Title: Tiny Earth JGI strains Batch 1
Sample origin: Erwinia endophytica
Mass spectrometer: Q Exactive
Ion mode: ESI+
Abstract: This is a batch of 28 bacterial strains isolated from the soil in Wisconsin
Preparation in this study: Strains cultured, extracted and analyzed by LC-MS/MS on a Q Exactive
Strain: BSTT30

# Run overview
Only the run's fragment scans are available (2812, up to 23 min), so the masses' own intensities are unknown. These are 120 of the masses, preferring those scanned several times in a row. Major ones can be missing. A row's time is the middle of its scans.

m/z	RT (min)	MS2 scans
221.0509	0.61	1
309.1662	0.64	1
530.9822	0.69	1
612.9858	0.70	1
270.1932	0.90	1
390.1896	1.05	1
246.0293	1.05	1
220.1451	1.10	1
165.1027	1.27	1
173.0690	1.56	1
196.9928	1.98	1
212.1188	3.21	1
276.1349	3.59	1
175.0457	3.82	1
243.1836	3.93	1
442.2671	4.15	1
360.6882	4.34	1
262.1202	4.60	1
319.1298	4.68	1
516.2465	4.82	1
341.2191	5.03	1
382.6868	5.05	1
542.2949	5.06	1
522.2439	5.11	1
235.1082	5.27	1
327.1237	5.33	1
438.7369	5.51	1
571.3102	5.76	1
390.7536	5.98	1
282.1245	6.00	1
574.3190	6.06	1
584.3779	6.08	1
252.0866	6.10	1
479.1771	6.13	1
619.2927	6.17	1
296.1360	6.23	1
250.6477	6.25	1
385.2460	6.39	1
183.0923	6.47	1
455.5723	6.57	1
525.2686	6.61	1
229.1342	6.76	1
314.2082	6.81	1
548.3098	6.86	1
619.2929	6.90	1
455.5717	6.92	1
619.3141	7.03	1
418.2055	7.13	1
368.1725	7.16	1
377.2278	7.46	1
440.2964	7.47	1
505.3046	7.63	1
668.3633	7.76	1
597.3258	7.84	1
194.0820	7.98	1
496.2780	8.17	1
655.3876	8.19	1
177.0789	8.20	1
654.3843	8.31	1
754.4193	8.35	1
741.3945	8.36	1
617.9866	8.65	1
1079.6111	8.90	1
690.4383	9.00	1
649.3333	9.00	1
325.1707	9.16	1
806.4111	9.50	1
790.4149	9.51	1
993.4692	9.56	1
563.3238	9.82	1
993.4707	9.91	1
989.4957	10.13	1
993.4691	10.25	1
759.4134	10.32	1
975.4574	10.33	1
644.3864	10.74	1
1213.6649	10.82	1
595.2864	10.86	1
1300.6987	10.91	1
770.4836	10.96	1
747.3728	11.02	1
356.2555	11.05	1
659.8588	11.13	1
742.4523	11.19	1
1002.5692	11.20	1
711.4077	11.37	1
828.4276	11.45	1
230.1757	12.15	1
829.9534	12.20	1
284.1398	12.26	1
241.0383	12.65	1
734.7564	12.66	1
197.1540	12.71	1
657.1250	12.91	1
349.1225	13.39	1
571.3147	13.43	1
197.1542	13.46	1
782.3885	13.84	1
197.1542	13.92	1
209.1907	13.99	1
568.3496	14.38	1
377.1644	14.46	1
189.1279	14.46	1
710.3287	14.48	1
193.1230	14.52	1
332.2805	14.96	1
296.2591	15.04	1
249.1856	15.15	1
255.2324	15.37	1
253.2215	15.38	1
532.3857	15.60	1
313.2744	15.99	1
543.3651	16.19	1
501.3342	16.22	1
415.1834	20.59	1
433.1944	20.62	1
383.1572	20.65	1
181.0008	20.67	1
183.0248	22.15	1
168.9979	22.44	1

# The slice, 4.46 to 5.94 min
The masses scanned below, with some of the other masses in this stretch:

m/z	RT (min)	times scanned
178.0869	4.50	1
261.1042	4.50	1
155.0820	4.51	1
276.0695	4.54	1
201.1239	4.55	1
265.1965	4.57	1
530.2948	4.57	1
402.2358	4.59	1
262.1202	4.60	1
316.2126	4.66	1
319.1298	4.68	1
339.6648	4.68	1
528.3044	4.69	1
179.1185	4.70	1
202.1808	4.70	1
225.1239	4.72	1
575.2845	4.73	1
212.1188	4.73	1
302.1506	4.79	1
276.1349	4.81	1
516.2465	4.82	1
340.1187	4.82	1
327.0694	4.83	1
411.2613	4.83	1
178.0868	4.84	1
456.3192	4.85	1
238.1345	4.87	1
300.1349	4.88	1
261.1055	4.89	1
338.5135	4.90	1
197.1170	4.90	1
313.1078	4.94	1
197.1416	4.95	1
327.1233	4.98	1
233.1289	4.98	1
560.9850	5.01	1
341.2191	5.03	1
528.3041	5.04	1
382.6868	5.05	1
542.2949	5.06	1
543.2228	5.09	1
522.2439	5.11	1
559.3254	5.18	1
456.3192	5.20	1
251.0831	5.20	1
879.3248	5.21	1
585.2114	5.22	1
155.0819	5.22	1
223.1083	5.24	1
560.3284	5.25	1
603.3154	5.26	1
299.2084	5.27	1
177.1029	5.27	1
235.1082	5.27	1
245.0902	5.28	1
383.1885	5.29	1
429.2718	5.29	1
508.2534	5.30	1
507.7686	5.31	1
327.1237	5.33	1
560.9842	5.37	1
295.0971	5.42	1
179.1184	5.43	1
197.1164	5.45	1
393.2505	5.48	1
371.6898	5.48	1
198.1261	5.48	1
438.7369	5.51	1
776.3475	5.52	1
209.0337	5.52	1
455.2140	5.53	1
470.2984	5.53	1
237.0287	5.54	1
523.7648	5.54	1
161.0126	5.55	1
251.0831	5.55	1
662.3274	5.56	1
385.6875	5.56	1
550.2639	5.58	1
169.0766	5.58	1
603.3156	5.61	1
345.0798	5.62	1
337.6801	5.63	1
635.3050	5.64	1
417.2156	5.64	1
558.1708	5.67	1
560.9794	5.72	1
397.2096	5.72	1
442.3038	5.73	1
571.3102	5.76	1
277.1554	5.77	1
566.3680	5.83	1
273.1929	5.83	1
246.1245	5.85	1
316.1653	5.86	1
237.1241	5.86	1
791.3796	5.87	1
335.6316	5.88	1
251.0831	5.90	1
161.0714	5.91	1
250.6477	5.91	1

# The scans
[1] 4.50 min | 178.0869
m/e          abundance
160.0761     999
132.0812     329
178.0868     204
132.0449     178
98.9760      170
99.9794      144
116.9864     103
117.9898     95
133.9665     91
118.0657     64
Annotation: Composition C10H12NO2+; not identified further. This ion alone may not settle the call. (p = 0.94).
Peak assignments:
178.0868 C10H12NO2+ precursor
160.0761 C10H10NO+
132.0812 C9H10N+
132.0449 C8H6NO+
118.0657 C8H8N+

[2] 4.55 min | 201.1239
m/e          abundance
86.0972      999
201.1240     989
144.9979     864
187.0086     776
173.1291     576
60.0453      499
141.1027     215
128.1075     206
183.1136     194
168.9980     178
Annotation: C9H17N2O3+; most likely C9H16N2O3 as [M+H]+. No structure assigned. This scan alone may not settle the call. (p = 0.84).
Peak assignments:
201.1240 C9H17N2O3+ precursor
183.1136 C9H15N2O2+
173.1291 C8H17N2O2+
141.1027 C7H13N2O+
128.1075 C7H14NO+
86.0972 C5H12N+
60.0453 C2H6NO+

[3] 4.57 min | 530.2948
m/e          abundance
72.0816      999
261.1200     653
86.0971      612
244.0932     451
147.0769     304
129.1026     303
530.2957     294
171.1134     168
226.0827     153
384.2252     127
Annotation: Tentatively CCC(C)C(N)C(=O)NCC(=O)NC(C(=O)NC(CC(N)=O)C(=O)NC(CCC(N)=O)C(=O)O)C(C)C or a related isomer (C22H39N7O8, [M+H]+). (p = 0.51). Likely class: Polypeptides.
Structure candidates for C22H39N7O8 [M+H]+, most likely first:
CCC(C)C(N)C(=O)NCC(=O)NC(C(=O)NC(CC(N)=O)C(=O)NC(CCC(N)=O)C(=O)O)C(C)C (31%)
something else (69%)
Peak assignments:
530.2957 C22H40N7O8+ precursor
384.2252 C17H30N5O5+
261.1200 C9H17N4O5+
244.0932 C9H14N3O5+
226.0827 C9H12N3O4+
171.1134 C8H15N2O2+
147.0769 C5H11N2O3+
129.1026 C6H13N2O+
86.0971 C5H12N+
72.0816 C4H10N+

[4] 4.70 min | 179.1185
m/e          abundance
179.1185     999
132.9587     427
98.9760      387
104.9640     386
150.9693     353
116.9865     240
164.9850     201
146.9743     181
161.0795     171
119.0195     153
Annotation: Best ion formula, uncertain: C10H15N2O+. Much of the strong signal is not assigned to this ion.

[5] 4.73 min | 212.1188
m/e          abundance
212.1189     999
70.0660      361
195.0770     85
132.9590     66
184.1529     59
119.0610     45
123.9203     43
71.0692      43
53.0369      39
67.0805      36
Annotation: C13H14N3+; most likely C13H13N3 as [M+H]+. No structure assigned. (p = 0.73).
Peak assignments:
212.1189 C13H14N3+ precursor
119.0610 C7H7N2+
70.0660 C4H8N+

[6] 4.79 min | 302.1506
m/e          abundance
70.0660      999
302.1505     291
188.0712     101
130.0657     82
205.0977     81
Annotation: C16H20N3O3+; most likely C16H19N3O3 as [M+H]+. No structure assigned. (p = 1.00).
Structure candidates for C16H19N3O3 [M+H]+, most likely first:
prolyltryptophan, O=C(O)C(Cc1c[nH]c2ccccc12)NC(=O)C1CCCN1 (63%)
something else (37%)
Peak assignments:
302.1505 C16H20N3O3+ precursor
205.0977 C11H13N2O2+
188.0712 C11H10NO2+
130.0657 C9H8N+
70.0660 C4H8N+

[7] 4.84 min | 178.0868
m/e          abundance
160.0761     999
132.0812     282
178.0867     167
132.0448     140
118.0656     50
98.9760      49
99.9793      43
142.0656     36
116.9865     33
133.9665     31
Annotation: C10H12NO2+; most likely C10H11NO2 as [M+H]+. No structure assigned. (p = 0.89).
Structure candidates for C10H11NO2 [M+H]+, most likely first:
3-(2-hydroxyethyl)-1,3-dihydroindol-2-one, O=C1Nc2ccccc2C1CCO (6%)
3-hydroxy-1,3,4,5-tetrahydro-1-benzazepin-2-one, O=C1Nc2ccccc2CCC1O (6%)
3a-Hydroxyfuroindoline, OC12CCOC1Nc1ccccc12 (4%)
CC1c2ccccc2NC(=O)C1O (in silico) (3%)
something else (81%)
Peak assignments:
178.0867 C10H12NO2+ precursor
160.0761 C10H10NO+
132.0812 C9H10N+
132.0448 C8H6NO+
118.0656 C8H8N+

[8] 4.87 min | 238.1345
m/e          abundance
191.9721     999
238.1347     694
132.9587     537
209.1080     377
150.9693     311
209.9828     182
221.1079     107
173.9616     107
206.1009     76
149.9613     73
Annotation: Neutral losses: NH3 to 221.1079.

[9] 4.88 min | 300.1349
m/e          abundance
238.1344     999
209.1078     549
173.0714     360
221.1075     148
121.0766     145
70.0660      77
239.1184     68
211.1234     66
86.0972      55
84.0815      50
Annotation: C16H18N3O3+; most likely C16H17N3O3 as [M+H]+. No structure assigned. (p = 0.79).
Peak assignments:
239.1184 C15H15N2O+
238.1344 C15H16N3+
221.1075 C15H13N2+
211.1234 C14H15N2+
209.1078 C14H13N2+
173.0714 C10H9N2O+
121.0766 C7H9N2+
86.0972 C5H12N+
84.0815 C5H10N+
70.0660 C4H8N+

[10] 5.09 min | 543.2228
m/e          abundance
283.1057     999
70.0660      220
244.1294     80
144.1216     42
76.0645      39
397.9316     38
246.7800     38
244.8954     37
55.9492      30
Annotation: Composition C28H32N4NaO6+; not identified further. This ion alone may not settle the call. (p = 0.98).
Peak assignments:
244.1294 C10H18N3O4+
70.0660 C4H8N+

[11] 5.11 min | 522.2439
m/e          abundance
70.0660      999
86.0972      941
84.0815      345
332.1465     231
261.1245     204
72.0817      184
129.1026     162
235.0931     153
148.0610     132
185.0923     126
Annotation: Best ion formula, uncertain: C20H36N5O11+. This ion alone may not settle the call. (p = 0.75).
Peak assignments:
332.1465 C13H22N3O7+
261.1245 C14H17N2O3+
235.0931 C8H15N2O6+
185.0923 C8H13N2O3+
148.0610 C5H10NO4+
129.1026 C6H13N2O+
86.0972 C5H12N+
84.0815 C5H10N+
72.0817 C4H10N+
70.0660 C4H8N+

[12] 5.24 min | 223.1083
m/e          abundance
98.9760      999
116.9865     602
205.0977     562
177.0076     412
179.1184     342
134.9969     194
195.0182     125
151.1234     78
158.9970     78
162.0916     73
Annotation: Best ion formula, uncertain: C11H15N2O3+. This ion alone may not settle the call. Much of the strong signal is not assigned to this ion.

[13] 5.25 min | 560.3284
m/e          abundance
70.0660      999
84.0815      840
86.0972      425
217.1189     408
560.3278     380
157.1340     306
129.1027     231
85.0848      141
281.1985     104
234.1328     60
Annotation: Low-mass fragments fit 157.1340 C8H17N2O+, 129.1027 C6H13N2O+, 86.0972 C5H12N+, 84.0815 C5H10N+. Possible markers: 86.0972 (leucine or isoleucine immonium), 84.0815 (lysine or pipecolate immonium).

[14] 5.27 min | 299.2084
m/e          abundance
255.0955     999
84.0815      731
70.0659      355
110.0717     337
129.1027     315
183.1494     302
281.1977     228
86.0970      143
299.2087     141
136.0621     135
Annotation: Composition C14H27N4O3+; not identified further. This scan alone may not settle the call. (p = 0.95).
Peak assignments:
299.2087 C14H27N4O3+ precursor
281.1977 C14H25N4O2+
183.1494 C10H19N2O+
129.1027 C6H13N2O+
110.0717 C5H8N3+
86.0970 C5H12N+
84.0815 C5H10N+
70.0659 C4H8N+

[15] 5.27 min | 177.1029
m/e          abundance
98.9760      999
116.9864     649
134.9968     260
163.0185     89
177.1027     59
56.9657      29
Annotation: Best ion formula, uncertain: C10H13N2O+. This ion alone may not settle the call. Much of the strong signal is not assigned to this ion.

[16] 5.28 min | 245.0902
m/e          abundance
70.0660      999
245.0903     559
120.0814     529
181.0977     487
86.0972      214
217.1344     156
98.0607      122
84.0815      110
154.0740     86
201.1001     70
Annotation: Low-mass fragments fit 120.0814 C8H10N+, 98.0607 C5H8NO+, 86.0972 C5H12N+, 84.0815 C5H10N+. Possible markers: 120.0814 (phenylalanine immonium), 86.0972 (leucine or isoleucine immonium).

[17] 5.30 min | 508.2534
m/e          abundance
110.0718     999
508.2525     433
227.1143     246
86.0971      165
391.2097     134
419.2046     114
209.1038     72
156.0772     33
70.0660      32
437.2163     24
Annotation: C22H34N7O7+; most likely C22H33N7O7 as [M+H]+. No structure assigned. (p = 0.96). Likely class: Polypeptides.
Structure candidates for C22H33N7O7 [M+H]+, most likely first:
CCC(C)C(NC(=O)CNC(=O)C1CCC(=O)N1)C(=O)NC(Cc1cnc[nH]1)C(=O)NC(C)C(=O)O (in silico) (21%)
something else (79%)
Peak assignments:
508.2525 C22H34N7O7+ precursor
419.2046 C19H27N6O5+
391.2097 C18H27N6O4+
209.1038 C9H13N4O2+
110.0718 C5H8N3+
86.0971 C5H12N+

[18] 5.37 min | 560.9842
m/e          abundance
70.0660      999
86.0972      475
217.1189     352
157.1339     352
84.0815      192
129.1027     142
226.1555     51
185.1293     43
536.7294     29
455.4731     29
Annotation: Low-mass fragments fit 157.1339 C8H17N2O+, 129.1027 C6H13N2O+, 86.0972 C5H12N+, 84.0815 C5H10N+. Possible markers: 86.0972 (leucine or isoleucine immonium), 84.0815 (lysine or pipecolate immonium).

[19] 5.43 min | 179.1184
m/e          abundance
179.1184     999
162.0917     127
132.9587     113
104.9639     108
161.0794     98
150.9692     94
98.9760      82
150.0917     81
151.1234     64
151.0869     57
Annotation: Best ion formula, uncertain: C10H15N2O+.

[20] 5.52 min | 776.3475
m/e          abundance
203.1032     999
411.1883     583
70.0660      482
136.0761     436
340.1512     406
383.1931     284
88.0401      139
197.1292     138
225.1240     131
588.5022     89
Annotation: C35H50N7O13+; most likely C35H49N7O13 as [M+H]+. No structure assigned. (p = 0.89). Likely class: Polypeptides.
Structure candidates for C35H49N7O13 [M+H]+, most likely first:
CC(C)CC(NC(=O)C1CCC(=O)N1)C(=O)NC(CC(=O)O)C(=O)NC(C)C(=O)NC(Cc1ccc(O)cc1)C(=O)N1CCCC1C(=O)NC(CO)C(=O)O (in silico) (13%)
CCC(C)C(NC(=O)C1CCC(=O)N1)C(=O)NC(CC(=O)O)C(=O)NC(C)C(=O)NC(Cc1ccc(O)cc1)C(=O)N1CCCC1C(=O)NC(CO)C(=O)O (in silico) (5%)
something else (82%)
Peak assignments:
340.1512 C15H22N3O6+
225.1240 C11H17N2O3+
203.1032 C8H15N2O4+
197.1292 C10H17N2O2+
136.0761 C8H10NO+
88.0401 C3H6NO2+
70.0660 C4H8N+

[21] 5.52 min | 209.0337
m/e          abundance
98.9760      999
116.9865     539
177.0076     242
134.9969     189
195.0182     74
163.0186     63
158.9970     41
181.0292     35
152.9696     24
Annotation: Reads as calcium adduct ion (CaC5H13O6+). (p = 0.86)

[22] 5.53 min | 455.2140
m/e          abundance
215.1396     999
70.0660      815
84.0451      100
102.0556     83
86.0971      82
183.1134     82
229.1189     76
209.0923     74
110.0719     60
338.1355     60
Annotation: C20H31N4O8+; most likely C20H30N4O8 as [M+H]+. No structure assigned. (p = 0.94).
Structure candidates for C20H30N4O8 [M+H]+, most likely first:
CC(C)C(NC(=O)C1CCCN1C(=O)C(CCC(=O)O)NC(=O)C1CCC(=O)N1)C(=O)O (in silico) (20%)
something else (80%)
Peak assignments:
338.1355 C15H20N3O6+
229.1189 C10H17N2O4+
215.1396 C10H19N2O3+
209.0923 C10H13N2O3+
183.1134 C9H15N2O2+
110.0719 C5H8N3+
102.0556 C4H8NO2+
86.0971 C5H12N+
84.0451 C4H6NO+
70.0660 C4H8N+

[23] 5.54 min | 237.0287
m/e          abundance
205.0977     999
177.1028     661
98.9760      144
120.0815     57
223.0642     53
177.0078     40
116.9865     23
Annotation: Reads as calcium adduct ion (CaC7H12NO4Na+). This scan alone may not settle the call. (p = 0.75)

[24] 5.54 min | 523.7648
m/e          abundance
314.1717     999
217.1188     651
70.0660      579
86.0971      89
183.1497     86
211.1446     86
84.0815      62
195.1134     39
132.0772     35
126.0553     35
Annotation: Low-mass fragments fit 86.0971 C5H12N+, 84.0815 C5H10N+.

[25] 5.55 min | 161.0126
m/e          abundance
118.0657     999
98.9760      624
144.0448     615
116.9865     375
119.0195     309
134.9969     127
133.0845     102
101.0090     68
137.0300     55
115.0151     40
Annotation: Reads as magnesium adduct ion (MgC4H9O3S+). (p = 0.77)

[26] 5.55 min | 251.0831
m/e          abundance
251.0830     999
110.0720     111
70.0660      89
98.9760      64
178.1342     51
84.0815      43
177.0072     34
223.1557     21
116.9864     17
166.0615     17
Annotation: Composition C10H16N2NaO2S+; not identified further. This ion alone may not settle the call. (p = 0.98).
Peak assignments:
251.0830 C10H16N2NaO2S+ precursor
84.0815 C5H10N+
70.0660 C4H8N+

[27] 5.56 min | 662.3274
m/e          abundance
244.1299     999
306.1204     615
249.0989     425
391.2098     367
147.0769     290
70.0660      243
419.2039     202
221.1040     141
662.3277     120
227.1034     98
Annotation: C29H44N9O9+; most likely C29H43N9O9 as [M+H]+. No structure assigned. (p = 0.96). Likely class: Polypeptides.
Structure candidates for C29H43N9O9 [M+H]+, most likely first:
CC(C)CC(NC(=O)CNC(=O)C(Cc1cnc[nH]1)NC(=O)C1CCC(=O)N1)C(=O)N1CCCC1C(=O)NC(CCC(N)=O)C(=O)O (in silico) (12%)
CCC(C)C(NC(=O)CNC(=O)C(Cc1cnc[nH]1)NC(=O)C1CCC(=O)N1)C(=O)N1CCCC1C(=O)NC(CCC(N)=O)C(=O)O (in silico) (9%)
something else (79%)
Peak assignments:
662.3277 C29H44N9O9+ precursor
249.0989 C11H13N4O3+
244.1299 C10H18N3O4+
227.1034 C10H15N2O4+
221.1040 C10H13N4O2+
147.0769 C5H11N2O3+
70.0660 C4H8N+

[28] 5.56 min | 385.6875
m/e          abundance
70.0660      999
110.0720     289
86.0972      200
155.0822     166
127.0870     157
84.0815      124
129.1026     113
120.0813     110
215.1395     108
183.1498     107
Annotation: Low-mass fragments fit 155.0822 C7H11N2O2+, 129.1026 C6H13N2O+, 127.0870 C6H11N2O+, 120.0813 C8H10N+, 110.0720 C5H8N3+, 86.0972 C5H12N+, 84.0815 C5H10N+. Possible markers: 110.0720 (histidine immonium), 86.0972 (leucine or isoleucine immonium).

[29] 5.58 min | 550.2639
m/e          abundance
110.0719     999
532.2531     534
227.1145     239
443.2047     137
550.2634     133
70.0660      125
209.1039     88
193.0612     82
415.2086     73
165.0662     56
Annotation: Best ion formula, uncertain: C24H36N7O8+. (p = 0.67).
Peak assignments:
550.2634 C24H36N7O8+ precursor
532.2531 C24H34N7O7+
443.2047 C21H27N6O5+
415.2086 C19H31N2O8+
227.1145 C9H15N4O3+
209.1039 C9H13N4O2+
193.0612 C9H9N2O3+
165.0662 C8H9N2O2+
110.0719 C5H8N3+
70.0660 C4H8N+

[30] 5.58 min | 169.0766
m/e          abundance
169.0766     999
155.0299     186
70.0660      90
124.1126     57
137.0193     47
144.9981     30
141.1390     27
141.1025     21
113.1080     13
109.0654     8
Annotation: Best ion formula, uncertain: C11H9N2+. This spectrum alone may not be enough to confirm it.

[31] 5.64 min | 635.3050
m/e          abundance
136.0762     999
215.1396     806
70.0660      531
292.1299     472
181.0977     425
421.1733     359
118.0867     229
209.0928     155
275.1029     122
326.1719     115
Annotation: C29H43N6O10+; most likely C29H42N6O10 as [M+H]+. No structure assigned. (p = 0.97). Likely class: Carboxylic acids and derivatives.
Structure candidates for C29H42N6O10 [M+H]+, most likely first:
CC(C)C(NC(=O)C1CCCN1C(=O)C(CCC(=O)O)NC(=O)C(CCC(N)=O)NC(=O)C(N)Cc1ccc(O)cc1)C(=O)O (in silico) (23%)
something else (77%)
Peak assignments:
421.1733 C19H25N4O7+
326.1719 C15H24N3O5+
292.1299 C14H18N3O4+
275.1029 C14H15N2O4+
215.1396 C10H19N2O3+
209.0928 C10H13N2O3+
181.0977 C9H13N2O2+
136.0762 C8H10NO+
118.0867 C5H12NO2+
70.0660 C4H8N+

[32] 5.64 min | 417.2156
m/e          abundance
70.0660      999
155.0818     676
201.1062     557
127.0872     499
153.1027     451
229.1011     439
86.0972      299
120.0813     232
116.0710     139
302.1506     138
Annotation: C18H33N4O5S+; most likely C18H32N4O5S as [M+H]+. No structure assigned. (p = 0.74).
Structure candidates for C18H32N4O5S [M+H]+, most likely first:
CSCCC(NC(=O)C1CCCN1)C(=O)NC(CC(C)C)C(=O)NCC(=O)O (in silico) (13%)
something else (87%)
Peak assignments:
302.1506 C16H20N3O3+
201.1062 C9H17N2OS+
155.0818 C7H11N2O2+
153.1027 C8H13N2O+
127.0872 C6H11N2O+
120.0813 C8H10N+
116.0710 C5H10NO2+
86.0972 C5H12N+
70.0660 C4H8N+

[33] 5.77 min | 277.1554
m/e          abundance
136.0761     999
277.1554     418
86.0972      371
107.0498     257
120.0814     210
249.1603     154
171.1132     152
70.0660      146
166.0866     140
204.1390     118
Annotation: Composition C15H21N2O3+; not identified further. (p = 1.00).
Structure candidates, most likely first:
Cyclo(Tyr-Leu), CC(C)CC1NC(=O)C(Cc2ccc(O)cc2)NC1=O as [M+H]+ (11%)
CCC(C)C1NC(=O)C(Cc2ccc(O)cc2)NC1=O as [M+H]+ (11%)
H-Leu-Tyr-OH, CC(C)CC(N)C(=O)NC(Cc1ccc(O)cc1)C(=O)O as [M+H-H2O]+ (3%)
something else (75%)
Peak assignments:
277.1554 C15H21N2O3+ precursor
249.1603 C14H21N2O2+
204.1390 C13H18NO+
171.1132 C8H15N2O2+
166.0866 C9H12NO2+
136.0761 C8H10NO+
120.0814 C8H10N+
107.0498 C7H7O+
86.0972 C5H12N+
70.0660 C4H8N+

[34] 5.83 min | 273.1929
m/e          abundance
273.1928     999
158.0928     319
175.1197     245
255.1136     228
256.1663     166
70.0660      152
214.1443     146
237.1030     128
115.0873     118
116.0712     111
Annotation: C12H25N4O3+; most likely C12H24N4O3 as [M+H]+. No structure assigned. (p = 0.98). Likely class: Carboxylic acids and derivatives.
Peak assignments:
273.1928 C12H25N4O3+ precursor
256.1663 C12H22N3O3+
214.1443 C11H20NO3+
175.1197 C6H15N4O2+
158.0928 C6H12N3O2+
116.0712 C5H10NO2+
115.0873 C5H11N2O+
70.0660 C4H8N+

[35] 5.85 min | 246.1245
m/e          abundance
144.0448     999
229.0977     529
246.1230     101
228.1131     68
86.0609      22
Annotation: C13H16N3O2+; most likely C13H15N3O2 as [M+H]+. No structure assigned. (p = 0.99). Likely class: Indoles and derivatives.
Structure candidates for C13H15N3O2 [M+H]+, most likely first:
NCCCNC(=O)C(=O)c1c[nH]c2ccccc12 (in silico) (21%)
something else (79%)
Peak assignments:
246.1230 C13H16N3O2+ precursor
229.0977 C13H13N2O2+
228.1131 C13H14N3O+
144.0448 C9H6NO+

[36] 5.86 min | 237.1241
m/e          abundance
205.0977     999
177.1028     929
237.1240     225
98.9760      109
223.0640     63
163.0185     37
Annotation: Composition C12H17N2O3+; not identified further. (p = 0.99).
Peak assignments:
237.1240 C12H17N2O3+ precursor
205.0977 C11H13N2O2+
177.1028 C10H13N2O+

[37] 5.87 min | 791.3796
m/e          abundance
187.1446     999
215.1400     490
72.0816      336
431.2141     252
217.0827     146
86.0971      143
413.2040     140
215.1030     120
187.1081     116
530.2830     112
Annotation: C32H55N8O15+; most likely C32H54N8O15 as [M+H]+. No structure assigned. (p = 0.87).
Peak assignments:
217.0827 C8H13N2O5+
215.1400 C10H19N2O3+
215.1030 C9H15N2O4+
187.1446 C9H19N2O2+
187.1081 C8H15N2O3+
86.0971 C5H12N+
72.0816 C4H10N+

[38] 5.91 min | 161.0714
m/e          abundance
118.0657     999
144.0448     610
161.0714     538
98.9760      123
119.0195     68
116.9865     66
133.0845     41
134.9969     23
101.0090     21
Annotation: Neutral losses: NH3 to 144.0448, HNCO to 118.0657. Formula candidates: C9H9N2O+, score 0.98. The first would be C9H8N2O as [M+H]+. Assuming C9H9N2O+: fragments: 144.0448 C9H6NO+, 118.0657 C8H8N+.

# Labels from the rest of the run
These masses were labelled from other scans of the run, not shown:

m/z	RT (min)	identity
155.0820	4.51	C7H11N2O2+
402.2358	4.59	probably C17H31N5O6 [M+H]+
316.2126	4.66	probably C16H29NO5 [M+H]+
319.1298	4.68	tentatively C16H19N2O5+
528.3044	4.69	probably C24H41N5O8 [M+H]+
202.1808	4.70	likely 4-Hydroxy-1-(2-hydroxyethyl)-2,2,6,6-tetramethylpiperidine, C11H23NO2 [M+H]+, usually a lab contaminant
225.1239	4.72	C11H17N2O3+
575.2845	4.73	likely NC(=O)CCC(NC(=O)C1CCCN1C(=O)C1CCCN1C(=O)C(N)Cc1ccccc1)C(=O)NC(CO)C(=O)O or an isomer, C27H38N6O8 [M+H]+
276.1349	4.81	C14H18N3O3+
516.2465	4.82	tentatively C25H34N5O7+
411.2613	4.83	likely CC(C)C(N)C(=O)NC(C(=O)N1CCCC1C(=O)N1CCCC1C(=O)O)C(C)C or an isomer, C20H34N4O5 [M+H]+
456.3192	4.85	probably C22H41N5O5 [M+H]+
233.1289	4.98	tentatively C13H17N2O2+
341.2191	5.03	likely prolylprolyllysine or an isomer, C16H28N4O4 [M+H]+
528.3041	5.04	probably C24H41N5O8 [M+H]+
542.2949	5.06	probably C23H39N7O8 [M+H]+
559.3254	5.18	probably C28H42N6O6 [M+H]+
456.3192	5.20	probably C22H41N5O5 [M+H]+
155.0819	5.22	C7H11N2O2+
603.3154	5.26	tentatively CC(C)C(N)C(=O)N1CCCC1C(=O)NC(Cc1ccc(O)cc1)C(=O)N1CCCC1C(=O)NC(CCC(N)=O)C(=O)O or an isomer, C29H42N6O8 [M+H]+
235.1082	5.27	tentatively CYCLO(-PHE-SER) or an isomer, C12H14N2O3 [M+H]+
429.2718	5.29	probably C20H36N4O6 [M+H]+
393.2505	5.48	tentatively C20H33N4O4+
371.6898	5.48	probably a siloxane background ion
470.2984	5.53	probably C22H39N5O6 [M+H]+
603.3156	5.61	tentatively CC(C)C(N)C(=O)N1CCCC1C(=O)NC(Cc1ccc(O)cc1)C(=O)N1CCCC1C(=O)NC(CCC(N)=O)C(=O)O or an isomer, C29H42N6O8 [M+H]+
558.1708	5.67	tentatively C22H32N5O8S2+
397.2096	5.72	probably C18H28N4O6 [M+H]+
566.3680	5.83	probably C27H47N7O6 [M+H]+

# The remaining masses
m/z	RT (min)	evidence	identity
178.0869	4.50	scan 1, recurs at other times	probably C10H12NO2+ (perhaps background, or a peak's tail)
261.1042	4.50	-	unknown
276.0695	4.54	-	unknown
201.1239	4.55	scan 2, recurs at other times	probably C9H16N2O3 [M+H]+ (perhaps background, or a peak's tail)
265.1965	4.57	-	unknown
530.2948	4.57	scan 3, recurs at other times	tentatively CCC(C)C(N)C(=O)NCC(=O)NC(C(=O)NC(CC(N)=O)C(=O)NC(CCC(N)=O)C(=O)O)C(C)C or an isomer, C22H39N7O8 [M+H]+ (perhaps background, or a peak's tail)
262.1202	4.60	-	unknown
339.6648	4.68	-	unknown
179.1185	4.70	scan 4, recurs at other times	tentatively C10H15N2O+ (the spectrum may be mixed) (perhaps background, or a peak's tail)
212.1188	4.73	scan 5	probably C13H13N3 [M+H]+
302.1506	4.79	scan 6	probably C16H19N3O3 [M+H]+
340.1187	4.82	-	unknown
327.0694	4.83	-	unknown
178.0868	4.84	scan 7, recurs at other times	probably C10H11NO2 [M+H]+ (perhaps background, or a peak's tail)
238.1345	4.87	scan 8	unknown
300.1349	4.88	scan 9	probably C16H17N3O3 [M+H]+
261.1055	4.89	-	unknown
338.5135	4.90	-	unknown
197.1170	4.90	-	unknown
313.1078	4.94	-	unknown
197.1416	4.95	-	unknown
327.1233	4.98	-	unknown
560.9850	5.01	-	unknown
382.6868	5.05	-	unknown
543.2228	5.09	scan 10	probably C28H32N4NaO6+
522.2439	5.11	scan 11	tentatively C20H36N5O11+
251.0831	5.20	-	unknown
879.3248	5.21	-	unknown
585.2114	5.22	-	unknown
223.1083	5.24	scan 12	tentatively C11H15N2O3+ (the spectrum may be mixed)
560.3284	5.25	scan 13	unknown
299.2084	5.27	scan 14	probably C14H27N4O3+
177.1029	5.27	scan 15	tentatively C10H13N2O+ (the spectrum may be mixed)
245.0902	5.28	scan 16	unknown
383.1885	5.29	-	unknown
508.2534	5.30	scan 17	probably C22H33N7O7 [M+H]+
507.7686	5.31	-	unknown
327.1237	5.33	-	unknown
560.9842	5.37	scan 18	unknown
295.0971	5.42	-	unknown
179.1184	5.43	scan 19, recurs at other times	tentatively C10H15N2O+ (perhaps background, or a peak's tail)
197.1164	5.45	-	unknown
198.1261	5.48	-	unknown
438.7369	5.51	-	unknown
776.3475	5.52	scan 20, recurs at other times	probably C35H49N7O13 [M+H]+ (perhaps background, or a peak's tail)
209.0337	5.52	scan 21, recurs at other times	probably a calcium adduct ion (perhaps background, or a peak's tail)
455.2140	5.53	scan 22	probably C20H30N4O8 [M+H]+
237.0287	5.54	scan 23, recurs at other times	probably a calcium adduct ion (perhaps background, or a peak's tail)
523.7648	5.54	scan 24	unknown
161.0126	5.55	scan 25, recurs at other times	probably a magnesium adduct ion (perhaps background, or a peak's tail)
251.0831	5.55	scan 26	probably C10H16N2NaO2S+
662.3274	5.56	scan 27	probably C29H43N9O9 [M+H]+
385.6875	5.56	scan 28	unknown
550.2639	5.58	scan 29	tentatively C24H36N7O8+
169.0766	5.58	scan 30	tentatively C11H9N2+
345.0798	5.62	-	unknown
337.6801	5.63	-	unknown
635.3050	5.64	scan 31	probably C29H42N6O10 [M+H]+
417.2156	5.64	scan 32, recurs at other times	probably C18H32N4O5S [M+H]+ (perhaps background, or a peak's tail)
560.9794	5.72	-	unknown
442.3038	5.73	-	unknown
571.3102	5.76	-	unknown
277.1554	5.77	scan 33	C15H21N2O3+
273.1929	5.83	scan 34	probably C12H24N4O3 [M+H]+
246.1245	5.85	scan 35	probably C13H15N3O2 [M+H]+
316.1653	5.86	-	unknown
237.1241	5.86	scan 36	C12H17N2O3+
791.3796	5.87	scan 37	probably C32H54N8O15 [M+H]+
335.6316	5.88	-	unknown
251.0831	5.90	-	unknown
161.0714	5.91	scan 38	unknown
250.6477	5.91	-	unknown